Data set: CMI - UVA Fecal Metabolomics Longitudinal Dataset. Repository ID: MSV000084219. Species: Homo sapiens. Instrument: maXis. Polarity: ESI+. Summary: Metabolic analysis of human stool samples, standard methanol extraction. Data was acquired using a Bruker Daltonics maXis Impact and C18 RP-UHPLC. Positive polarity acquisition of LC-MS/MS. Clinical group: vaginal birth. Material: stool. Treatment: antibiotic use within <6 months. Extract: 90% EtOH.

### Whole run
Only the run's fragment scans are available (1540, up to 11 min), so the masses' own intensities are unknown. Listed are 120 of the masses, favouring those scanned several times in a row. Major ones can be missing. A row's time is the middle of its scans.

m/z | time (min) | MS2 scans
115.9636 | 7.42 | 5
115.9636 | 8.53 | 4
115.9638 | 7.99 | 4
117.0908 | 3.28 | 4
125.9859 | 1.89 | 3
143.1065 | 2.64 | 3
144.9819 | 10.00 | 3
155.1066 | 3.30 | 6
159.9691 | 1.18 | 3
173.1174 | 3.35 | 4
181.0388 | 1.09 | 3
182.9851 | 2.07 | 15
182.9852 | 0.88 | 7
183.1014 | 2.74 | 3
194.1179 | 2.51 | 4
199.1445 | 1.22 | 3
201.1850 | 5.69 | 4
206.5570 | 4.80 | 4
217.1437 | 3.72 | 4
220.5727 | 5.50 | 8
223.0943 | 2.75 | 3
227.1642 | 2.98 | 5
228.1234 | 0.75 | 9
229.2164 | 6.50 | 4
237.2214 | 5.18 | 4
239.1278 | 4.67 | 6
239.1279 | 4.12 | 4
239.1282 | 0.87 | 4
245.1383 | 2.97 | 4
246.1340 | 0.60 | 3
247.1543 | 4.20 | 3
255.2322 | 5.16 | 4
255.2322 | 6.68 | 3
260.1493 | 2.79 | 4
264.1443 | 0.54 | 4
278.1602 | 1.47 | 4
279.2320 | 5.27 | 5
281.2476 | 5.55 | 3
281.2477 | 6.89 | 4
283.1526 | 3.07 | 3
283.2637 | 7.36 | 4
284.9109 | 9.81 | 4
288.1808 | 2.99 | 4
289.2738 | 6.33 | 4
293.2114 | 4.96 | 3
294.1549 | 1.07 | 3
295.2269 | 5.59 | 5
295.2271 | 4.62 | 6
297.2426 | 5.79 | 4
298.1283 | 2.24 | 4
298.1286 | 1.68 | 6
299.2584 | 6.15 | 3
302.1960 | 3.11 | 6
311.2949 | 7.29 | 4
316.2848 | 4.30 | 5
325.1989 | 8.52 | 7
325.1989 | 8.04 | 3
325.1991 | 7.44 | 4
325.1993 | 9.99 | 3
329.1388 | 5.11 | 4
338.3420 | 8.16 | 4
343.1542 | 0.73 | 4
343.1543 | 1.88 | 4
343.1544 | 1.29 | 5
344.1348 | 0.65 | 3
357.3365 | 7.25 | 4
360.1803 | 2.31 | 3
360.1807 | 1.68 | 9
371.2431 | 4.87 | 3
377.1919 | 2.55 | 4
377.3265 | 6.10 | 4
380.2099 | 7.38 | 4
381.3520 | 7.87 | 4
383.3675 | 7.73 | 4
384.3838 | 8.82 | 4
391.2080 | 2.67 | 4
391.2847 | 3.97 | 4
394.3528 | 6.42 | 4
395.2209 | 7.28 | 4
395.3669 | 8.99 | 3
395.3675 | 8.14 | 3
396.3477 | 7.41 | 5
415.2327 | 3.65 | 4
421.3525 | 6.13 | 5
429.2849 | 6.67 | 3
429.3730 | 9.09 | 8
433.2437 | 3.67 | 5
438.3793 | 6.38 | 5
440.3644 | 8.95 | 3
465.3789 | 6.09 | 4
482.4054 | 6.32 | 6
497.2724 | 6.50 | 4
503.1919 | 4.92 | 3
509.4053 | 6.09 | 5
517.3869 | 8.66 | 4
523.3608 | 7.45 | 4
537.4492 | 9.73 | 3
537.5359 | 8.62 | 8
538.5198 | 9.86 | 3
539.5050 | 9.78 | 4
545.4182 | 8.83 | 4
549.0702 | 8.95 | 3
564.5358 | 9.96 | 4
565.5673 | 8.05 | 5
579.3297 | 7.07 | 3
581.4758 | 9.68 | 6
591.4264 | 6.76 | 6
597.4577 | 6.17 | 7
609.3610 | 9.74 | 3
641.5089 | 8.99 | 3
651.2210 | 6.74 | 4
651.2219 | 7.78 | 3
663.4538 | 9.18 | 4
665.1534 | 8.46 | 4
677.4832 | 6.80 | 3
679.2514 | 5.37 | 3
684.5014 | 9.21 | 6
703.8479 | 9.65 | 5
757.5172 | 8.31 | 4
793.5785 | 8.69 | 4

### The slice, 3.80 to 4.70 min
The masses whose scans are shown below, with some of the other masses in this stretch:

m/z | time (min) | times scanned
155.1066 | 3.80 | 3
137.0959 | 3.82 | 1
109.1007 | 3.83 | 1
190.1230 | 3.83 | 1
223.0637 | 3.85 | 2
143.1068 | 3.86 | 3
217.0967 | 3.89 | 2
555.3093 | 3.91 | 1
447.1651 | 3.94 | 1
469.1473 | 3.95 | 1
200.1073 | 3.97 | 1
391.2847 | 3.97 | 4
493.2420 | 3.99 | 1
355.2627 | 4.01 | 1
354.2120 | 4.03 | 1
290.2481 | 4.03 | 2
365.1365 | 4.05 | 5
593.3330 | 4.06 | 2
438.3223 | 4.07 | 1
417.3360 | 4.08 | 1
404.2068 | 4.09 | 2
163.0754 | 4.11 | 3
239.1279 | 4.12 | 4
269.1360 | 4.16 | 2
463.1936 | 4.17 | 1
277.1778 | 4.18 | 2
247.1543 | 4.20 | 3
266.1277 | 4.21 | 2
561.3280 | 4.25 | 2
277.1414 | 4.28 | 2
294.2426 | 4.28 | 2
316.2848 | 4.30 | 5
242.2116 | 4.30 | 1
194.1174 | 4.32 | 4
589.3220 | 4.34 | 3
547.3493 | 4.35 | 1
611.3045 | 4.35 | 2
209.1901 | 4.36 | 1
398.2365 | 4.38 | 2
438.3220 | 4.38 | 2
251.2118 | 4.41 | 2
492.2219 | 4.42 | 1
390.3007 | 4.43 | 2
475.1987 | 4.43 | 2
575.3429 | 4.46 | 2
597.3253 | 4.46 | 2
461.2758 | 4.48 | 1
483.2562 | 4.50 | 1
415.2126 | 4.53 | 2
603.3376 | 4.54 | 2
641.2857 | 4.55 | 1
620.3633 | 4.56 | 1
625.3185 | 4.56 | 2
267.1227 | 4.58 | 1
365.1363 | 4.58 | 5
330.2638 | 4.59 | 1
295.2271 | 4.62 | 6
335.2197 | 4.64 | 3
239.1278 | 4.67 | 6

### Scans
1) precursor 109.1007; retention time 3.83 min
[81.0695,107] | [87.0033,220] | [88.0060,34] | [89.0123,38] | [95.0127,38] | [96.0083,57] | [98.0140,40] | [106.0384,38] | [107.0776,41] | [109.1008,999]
Precursor loses C2H4 to 81.0695. Low-mass fragments fit 81.0695 C6H9+.

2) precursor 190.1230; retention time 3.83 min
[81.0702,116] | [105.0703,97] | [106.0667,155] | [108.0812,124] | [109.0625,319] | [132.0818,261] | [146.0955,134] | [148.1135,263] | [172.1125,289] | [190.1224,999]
Composition C12H16NO+; not identified further. This scan alone may not settle the call.

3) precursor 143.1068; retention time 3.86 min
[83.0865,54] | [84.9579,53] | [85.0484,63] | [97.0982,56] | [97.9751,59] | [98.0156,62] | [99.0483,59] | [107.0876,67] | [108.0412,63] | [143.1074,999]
Composition C8H15O2+; not identified further. This scan alone may not settle the call.

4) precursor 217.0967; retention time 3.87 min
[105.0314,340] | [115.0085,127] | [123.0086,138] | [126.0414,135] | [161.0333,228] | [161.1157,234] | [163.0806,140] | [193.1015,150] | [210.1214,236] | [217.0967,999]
Ion formula probably C12H13N2O2+. This scan alone may not settle the call. Much of the strong signal is not assigned to this ion.

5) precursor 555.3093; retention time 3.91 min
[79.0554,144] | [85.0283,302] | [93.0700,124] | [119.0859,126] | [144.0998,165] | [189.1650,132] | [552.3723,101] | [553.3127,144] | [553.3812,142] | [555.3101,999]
Low-mass fragments fit 93.0700 C7H9+, 85.0283 C4H5O2+.

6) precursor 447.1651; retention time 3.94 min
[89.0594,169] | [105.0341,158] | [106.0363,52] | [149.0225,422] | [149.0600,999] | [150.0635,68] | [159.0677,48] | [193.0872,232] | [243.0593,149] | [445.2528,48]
Ion formula probably C23H27O9+. Class: Benzene and substituted derivatives. This scan alone may not settle the call.
Ranked candidates for C23H26O9 [M+H]+:
- 0.10 O=C(OCCOCCOCCOCCOC(=O)c1ccccc1C(=O)O)c1ccccc1 (in silico)
- 0.05 O=C(OCCOCCOC(=O)c1ccccc1C(=O)OCCOCCO)c1ccccc1 (in silico)
- 0.85 something else
Fragment ions:
- 149.0600 = C9H9O2+
- 149.0225 = C8H5O3+
- 105.0341 = C7H5O+
- 89.0594 = C4H9O2+

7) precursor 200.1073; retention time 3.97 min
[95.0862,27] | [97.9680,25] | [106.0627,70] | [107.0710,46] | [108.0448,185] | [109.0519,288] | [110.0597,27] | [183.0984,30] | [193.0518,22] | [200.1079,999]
C13H14NO+; most likely C13H13NO as [M+H]+. No structure assigned. Class: Benzene and substituted derivatives. This scan alone may not settle the call.
Fragment ions:
- 200.1079 = C13H14NO+ (precursor)
- 110.0597 = C6H8NO+
- 109.0519 = C6H7NO+•
- 108.0448 = C6H6NO+
- 95.0862 = C7H11+

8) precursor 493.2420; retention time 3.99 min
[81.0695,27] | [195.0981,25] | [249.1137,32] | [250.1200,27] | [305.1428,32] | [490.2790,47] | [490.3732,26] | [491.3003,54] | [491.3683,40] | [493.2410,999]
Ion formula probably C24H38NaO9+. This ion alone may not settle the call.

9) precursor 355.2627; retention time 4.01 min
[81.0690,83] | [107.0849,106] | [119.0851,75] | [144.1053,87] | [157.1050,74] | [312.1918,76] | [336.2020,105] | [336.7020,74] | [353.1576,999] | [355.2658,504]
Low-mass fragments fit 119.0851 C9H11+, 107.0849 C8H11+.

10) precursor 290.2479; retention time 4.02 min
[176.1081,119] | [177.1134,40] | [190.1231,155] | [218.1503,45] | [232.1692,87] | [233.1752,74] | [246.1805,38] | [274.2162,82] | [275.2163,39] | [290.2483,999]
Ion formula probably C19H32NO+.

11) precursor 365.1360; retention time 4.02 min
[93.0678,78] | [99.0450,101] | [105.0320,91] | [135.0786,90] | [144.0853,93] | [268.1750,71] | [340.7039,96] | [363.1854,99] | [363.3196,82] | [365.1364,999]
Ion formula probably C20H22NaO5+. This scan alone may not settle the call.

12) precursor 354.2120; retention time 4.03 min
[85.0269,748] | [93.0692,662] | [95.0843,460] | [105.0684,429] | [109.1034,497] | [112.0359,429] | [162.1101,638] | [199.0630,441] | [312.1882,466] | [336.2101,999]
Low-mass fragments fit 93.0692 C7H9+.

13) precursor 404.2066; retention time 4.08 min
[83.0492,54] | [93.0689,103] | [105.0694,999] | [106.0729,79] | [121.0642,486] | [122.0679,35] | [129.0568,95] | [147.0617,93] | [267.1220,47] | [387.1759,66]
Ion formula probably C22H30NO6+. This scan alone may not settle the call.
Fragment ions:
- 267.1220 = C14H19O5+
- 121.0642 = C8H9O+
- 105.0694 = C8H9+
- 93.0689 = C7H9+
- 83.0492 = C5H7O+

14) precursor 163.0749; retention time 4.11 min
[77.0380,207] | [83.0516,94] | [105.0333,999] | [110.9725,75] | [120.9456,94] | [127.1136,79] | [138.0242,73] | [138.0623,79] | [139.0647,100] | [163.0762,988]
C10H11O2+; most likely C10H10O2 as [M+H]+. No structure assigned. This scan alone may not settle the call.
Ranked candidates for C10H10O2 [M+H]+:
- 0.23 Benzoylacetone, CC(=O)CC(=O)c1ccccc1
- 0.13 Allyl benzoate, C=CCOC(=O)c1ccccc1
- 0.08 cyclopropyl benzoate, O=C(OC1CC1)c1ccccc1
- 0.06 3-hydroxy-1-phenylbut-3-en-1-one, C=C(O)CC(=O)c1ccccc1
- 0.03 4-hydroxy-1-phenylbut-3-en-1-one, O=C(CC=CO)c1ccccc1
- 0.47 something else
Fragment ions:
- 163.0762 = C10H11O2+ (precursor)
- 105.0333 = C7H5O+
- 77.0380 = C6H5+

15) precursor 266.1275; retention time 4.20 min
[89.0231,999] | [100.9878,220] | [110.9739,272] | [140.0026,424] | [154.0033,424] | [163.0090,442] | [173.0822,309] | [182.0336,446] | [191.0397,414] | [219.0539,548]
Low-mass fragments fit 89.0231 C3H5O3+.

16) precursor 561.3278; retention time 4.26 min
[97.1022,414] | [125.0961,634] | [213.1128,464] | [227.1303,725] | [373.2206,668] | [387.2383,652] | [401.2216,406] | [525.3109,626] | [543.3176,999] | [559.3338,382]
Composition C28H49O11+; not identified further. This scan alone may not settle the call.

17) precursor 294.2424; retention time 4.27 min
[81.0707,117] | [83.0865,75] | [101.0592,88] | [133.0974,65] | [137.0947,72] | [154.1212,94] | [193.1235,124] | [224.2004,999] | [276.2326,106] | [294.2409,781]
Ion formula probably C18H32NO2+.
Fragment ions:
- 294.2409 = C18H32NO2+ (precursor)
- 276.2326 = C18H30NO+
- 224.2004 = C14H26NO+
- 101.0592 = C5H9O2+
- 81.0707 = C6H9+

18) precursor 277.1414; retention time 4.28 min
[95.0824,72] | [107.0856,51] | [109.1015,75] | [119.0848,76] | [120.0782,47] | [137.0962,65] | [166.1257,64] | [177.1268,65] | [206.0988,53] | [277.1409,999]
Composition C14H22NaO4+; not identified further. This ion alone may not settle the call.

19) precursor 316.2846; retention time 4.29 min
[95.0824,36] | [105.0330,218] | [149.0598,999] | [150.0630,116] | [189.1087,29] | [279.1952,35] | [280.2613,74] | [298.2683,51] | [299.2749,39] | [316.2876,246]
Composition C18H38NO3+; not identified further. This scan alone may not settle the call.

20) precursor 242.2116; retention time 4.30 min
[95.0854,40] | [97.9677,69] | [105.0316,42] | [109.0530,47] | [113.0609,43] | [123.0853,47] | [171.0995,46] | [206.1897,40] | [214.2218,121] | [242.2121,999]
Ion formula probably C14H28NO2+.

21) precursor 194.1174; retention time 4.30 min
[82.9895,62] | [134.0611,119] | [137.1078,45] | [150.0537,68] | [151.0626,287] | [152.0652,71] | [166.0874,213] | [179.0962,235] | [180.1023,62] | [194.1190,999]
Unknown.

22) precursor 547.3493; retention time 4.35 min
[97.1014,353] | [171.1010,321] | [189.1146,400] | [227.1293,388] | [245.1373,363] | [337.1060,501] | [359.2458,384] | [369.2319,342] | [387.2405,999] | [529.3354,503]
Ion formula probably C28H51O10+. This scan alone may not settle the call.

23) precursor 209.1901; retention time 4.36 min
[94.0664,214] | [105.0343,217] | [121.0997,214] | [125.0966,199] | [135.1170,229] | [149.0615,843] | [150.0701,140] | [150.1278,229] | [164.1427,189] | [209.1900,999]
Composition C14H25O+; not identified further. This scan alone may not settle the call. Much of the strong signal is not assigned to this ion.

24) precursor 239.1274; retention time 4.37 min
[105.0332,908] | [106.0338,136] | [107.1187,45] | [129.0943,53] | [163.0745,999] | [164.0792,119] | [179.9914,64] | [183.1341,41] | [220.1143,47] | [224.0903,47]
C13H19O4+; most likely C13H18O4 as [M+H]+. No structure assigned. Class: Benzene and substituted derivatives. This scan alone may not settle the call.
Fragment ions:
- 163.0745 = C10H11O2+
- 105.0332 = C7H5O+

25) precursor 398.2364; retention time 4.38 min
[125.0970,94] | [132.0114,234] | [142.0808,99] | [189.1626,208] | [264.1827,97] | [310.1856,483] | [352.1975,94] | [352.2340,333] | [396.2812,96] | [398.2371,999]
No annotation.

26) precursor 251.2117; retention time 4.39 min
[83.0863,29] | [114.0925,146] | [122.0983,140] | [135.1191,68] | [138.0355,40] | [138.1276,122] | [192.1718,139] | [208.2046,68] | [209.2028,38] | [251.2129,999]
Precursor loses HNCO to 208.2046. Low-mass fragments fit 138.1276 C9H16N+.

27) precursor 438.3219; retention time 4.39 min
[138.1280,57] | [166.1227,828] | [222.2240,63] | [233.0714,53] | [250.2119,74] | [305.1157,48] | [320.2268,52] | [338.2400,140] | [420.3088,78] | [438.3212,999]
Ion formula probably C25H44NO5+. This scan alone may not settle the call.
Fragment ions:
- 438.3212 = C25H44NO5+ (precursor)
- 166.1227 = C10H16NO+
- 138.1280 = C9H16N+

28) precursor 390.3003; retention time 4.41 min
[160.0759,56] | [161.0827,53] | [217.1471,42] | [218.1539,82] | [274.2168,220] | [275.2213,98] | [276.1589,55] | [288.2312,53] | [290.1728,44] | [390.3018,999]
Ion formula probably C24H40NO3+.
Fragment ions:
- 390.3018 = C24H40NO3+ (precursor)
- 288.2312 = C19H30NO+
- 276.1589 = C16H22NO3+
- 274.2168 = C18H28NO+
- 218.1539 = C14H20NO+
- 161.0827 = C10H11NO+•
- 160.0759 = C10H10NO+

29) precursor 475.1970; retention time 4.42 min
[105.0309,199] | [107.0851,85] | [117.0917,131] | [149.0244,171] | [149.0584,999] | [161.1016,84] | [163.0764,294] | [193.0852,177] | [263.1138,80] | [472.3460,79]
Ion formula probably C25H31O9+. This scan alone may not settle the call.

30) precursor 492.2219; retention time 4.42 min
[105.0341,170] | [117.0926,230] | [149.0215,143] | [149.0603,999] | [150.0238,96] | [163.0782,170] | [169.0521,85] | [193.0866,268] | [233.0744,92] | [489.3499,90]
C25H34NO9+; most likely C25H30O9 as [M+NH4]+. No structure assigned. This scan alone may not settle the call.
Fragment ions:
- 149.0603 = C9H9O2+
- 105.0341 = C7H5O+

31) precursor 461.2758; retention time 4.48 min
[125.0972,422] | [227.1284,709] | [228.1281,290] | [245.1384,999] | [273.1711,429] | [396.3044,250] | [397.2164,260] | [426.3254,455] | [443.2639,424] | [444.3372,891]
Ion formula probably C23H41O9+. This scan alone may not settle the call.

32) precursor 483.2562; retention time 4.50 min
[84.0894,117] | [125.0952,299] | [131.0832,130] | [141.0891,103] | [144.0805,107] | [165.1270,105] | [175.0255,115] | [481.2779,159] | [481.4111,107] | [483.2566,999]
Composition C23H40NaO9+; not identified further. This ion alone may not settle the call.

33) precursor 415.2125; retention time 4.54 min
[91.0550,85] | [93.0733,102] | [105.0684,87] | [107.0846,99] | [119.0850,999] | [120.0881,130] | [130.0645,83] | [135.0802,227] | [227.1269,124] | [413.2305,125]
Ion formula probably C24H31O6+.
Fragment ions:
- 227.1269 = C12H19O4+
- 135.0802 = C9H11O+
- 119.0850 = C9H11+
- 107.0846 = C8H11+
- 91.0550 = C7H7+

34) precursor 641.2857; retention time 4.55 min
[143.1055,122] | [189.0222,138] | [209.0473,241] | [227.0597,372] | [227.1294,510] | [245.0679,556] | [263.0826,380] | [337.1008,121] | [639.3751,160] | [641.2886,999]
Unassigned.

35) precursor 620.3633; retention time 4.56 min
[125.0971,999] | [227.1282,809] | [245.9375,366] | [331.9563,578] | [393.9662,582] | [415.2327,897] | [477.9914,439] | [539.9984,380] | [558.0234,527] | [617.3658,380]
Composition C30H54NO12+; not identified further. This scan alone may not settle the call. Much of the strong signal is not assigned to this ion.

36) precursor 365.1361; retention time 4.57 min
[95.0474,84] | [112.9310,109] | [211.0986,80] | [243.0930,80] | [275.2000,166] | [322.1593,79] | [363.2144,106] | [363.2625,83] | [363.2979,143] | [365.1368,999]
Composition C20H22NaO5+; not identified further. This ion alone may not settle the call.

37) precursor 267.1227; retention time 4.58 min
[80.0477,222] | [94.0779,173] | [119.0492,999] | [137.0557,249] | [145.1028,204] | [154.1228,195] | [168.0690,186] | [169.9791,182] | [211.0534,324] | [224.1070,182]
Ion formula probably C14H19O5+. Much of the strong signal is not assigned to this ion.

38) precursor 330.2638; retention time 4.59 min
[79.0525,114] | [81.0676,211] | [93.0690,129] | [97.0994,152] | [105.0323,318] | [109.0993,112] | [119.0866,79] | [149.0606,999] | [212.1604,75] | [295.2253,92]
Ion formula probably C18H36NO4+.

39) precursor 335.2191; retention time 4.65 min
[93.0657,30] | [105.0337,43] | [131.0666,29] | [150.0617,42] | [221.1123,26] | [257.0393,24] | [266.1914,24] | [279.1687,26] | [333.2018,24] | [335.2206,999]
Ion formula probably C18H32NaO4+. This scan alone may not settle the call.

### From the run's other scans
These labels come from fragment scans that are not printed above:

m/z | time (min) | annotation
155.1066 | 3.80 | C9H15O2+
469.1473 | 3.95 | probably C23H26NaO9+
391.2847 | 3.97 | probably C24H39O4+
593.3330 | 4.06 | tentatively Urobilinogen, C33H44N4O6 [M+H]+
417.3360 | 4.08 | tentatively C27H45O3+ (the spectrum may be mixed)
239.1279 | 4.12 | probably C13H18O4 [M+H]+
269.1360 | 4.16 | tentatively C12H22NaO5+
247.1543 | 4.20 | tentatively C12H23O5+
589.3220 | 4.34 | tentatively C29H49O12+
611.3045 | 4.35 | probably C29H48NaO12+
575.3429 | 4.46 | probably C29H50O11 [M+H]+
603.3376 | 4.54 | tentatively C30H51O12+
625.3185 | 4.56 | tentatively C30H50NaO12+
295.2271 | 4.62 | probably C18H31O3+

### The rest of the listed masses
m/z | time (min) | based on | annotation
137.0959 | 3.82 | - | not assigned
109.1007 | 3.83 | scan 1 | not assigned
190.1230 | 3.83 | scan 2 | probably C12H16NO+
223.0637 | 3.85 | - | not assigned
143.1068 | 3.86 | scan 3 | probably C8H15O2+
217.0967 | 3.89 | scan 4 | tentatively C12H13N2O2+ (the spectrum may be mixed)
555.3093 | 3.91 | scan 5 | not assigned
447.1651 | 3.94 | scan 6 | tentatively C23H27O9+
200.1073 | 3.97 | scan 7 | probably C13H13NO [M+H]+
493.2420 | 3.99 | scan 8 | tentatively C24H38NaO9+
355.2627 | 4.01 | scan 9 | not assigned
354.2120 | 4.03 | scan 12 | not assigned
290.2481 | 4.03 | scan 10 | tentatively C19H32NO+
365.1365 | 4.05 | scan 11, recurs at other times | tentatively C20H22NaO5+ (perhaps background, or a peak's tail)
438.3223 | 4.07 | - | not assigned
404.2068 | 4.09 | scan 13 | tentatively C22H30NO6+
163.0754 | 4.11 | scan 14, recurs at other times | probably C10H10O2 [M+H]+ (perhaps background, or a peak's tail)
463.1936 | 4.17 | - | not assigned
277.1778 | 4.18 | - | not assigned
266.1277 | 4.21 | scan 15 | not assigned
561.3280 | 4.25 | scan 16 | probably C28H49O11+
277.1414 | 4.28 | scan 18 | probably C14H22NaO4+
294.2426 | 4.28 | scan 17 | tentatively C18H32NO2+
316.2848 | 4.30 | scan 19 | probably C18H38NO3+
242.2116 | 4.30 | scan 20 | tentatively C14H28NO2+
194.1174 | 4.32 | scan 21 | not assigned
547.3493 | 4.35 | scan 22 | tentatively C28H51O10+
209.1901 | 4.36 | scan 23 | probably C14H25O+ (the spectrum may be mixed)
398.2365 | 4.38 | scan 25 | not assigned
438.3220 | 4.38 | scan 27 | tentatively C25H44NO5+
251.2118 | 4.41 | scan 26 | not assigned
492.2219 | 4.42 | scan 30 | probably C25H30O9 [M+NH4]+
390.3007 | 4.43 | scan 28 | tentatively C24H40NO3+
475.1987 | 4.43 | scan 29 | tentatively C25H31O9+
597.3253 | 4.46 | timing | probably [M+Na]+ of the molecule that gives 575.3429 (C29H50O11)
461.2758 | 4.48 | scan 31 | tentatively C23H41O9+
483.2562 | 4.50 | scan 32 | probably C23H40NaO9+
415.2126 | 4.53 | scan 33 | tentatively C24H31O6+
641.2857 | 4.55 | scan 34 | not assigned
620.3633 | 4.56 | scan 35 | probably C30H54NO12+ (the spectrum may be mixed)
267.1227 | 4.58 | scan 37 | tentatively C14H19O5+ (the spectrum may be mixed)
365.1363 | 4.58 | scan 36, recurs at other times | probably C20H22NaO5+ (perhaps background, or a peak's tail)
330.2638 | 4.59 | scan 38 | tentatively C18H36NO4+
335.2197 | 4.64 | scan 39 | tentatively C18H32NaO4+
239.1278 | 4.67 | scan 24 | probably C13H18O4 [M+H]+

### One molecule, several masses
- At 4.46 min, 2 masses probably come from one molecule, C29H50O11: 575.3429 [M+H]+ and 597.3253 [M+Na]+.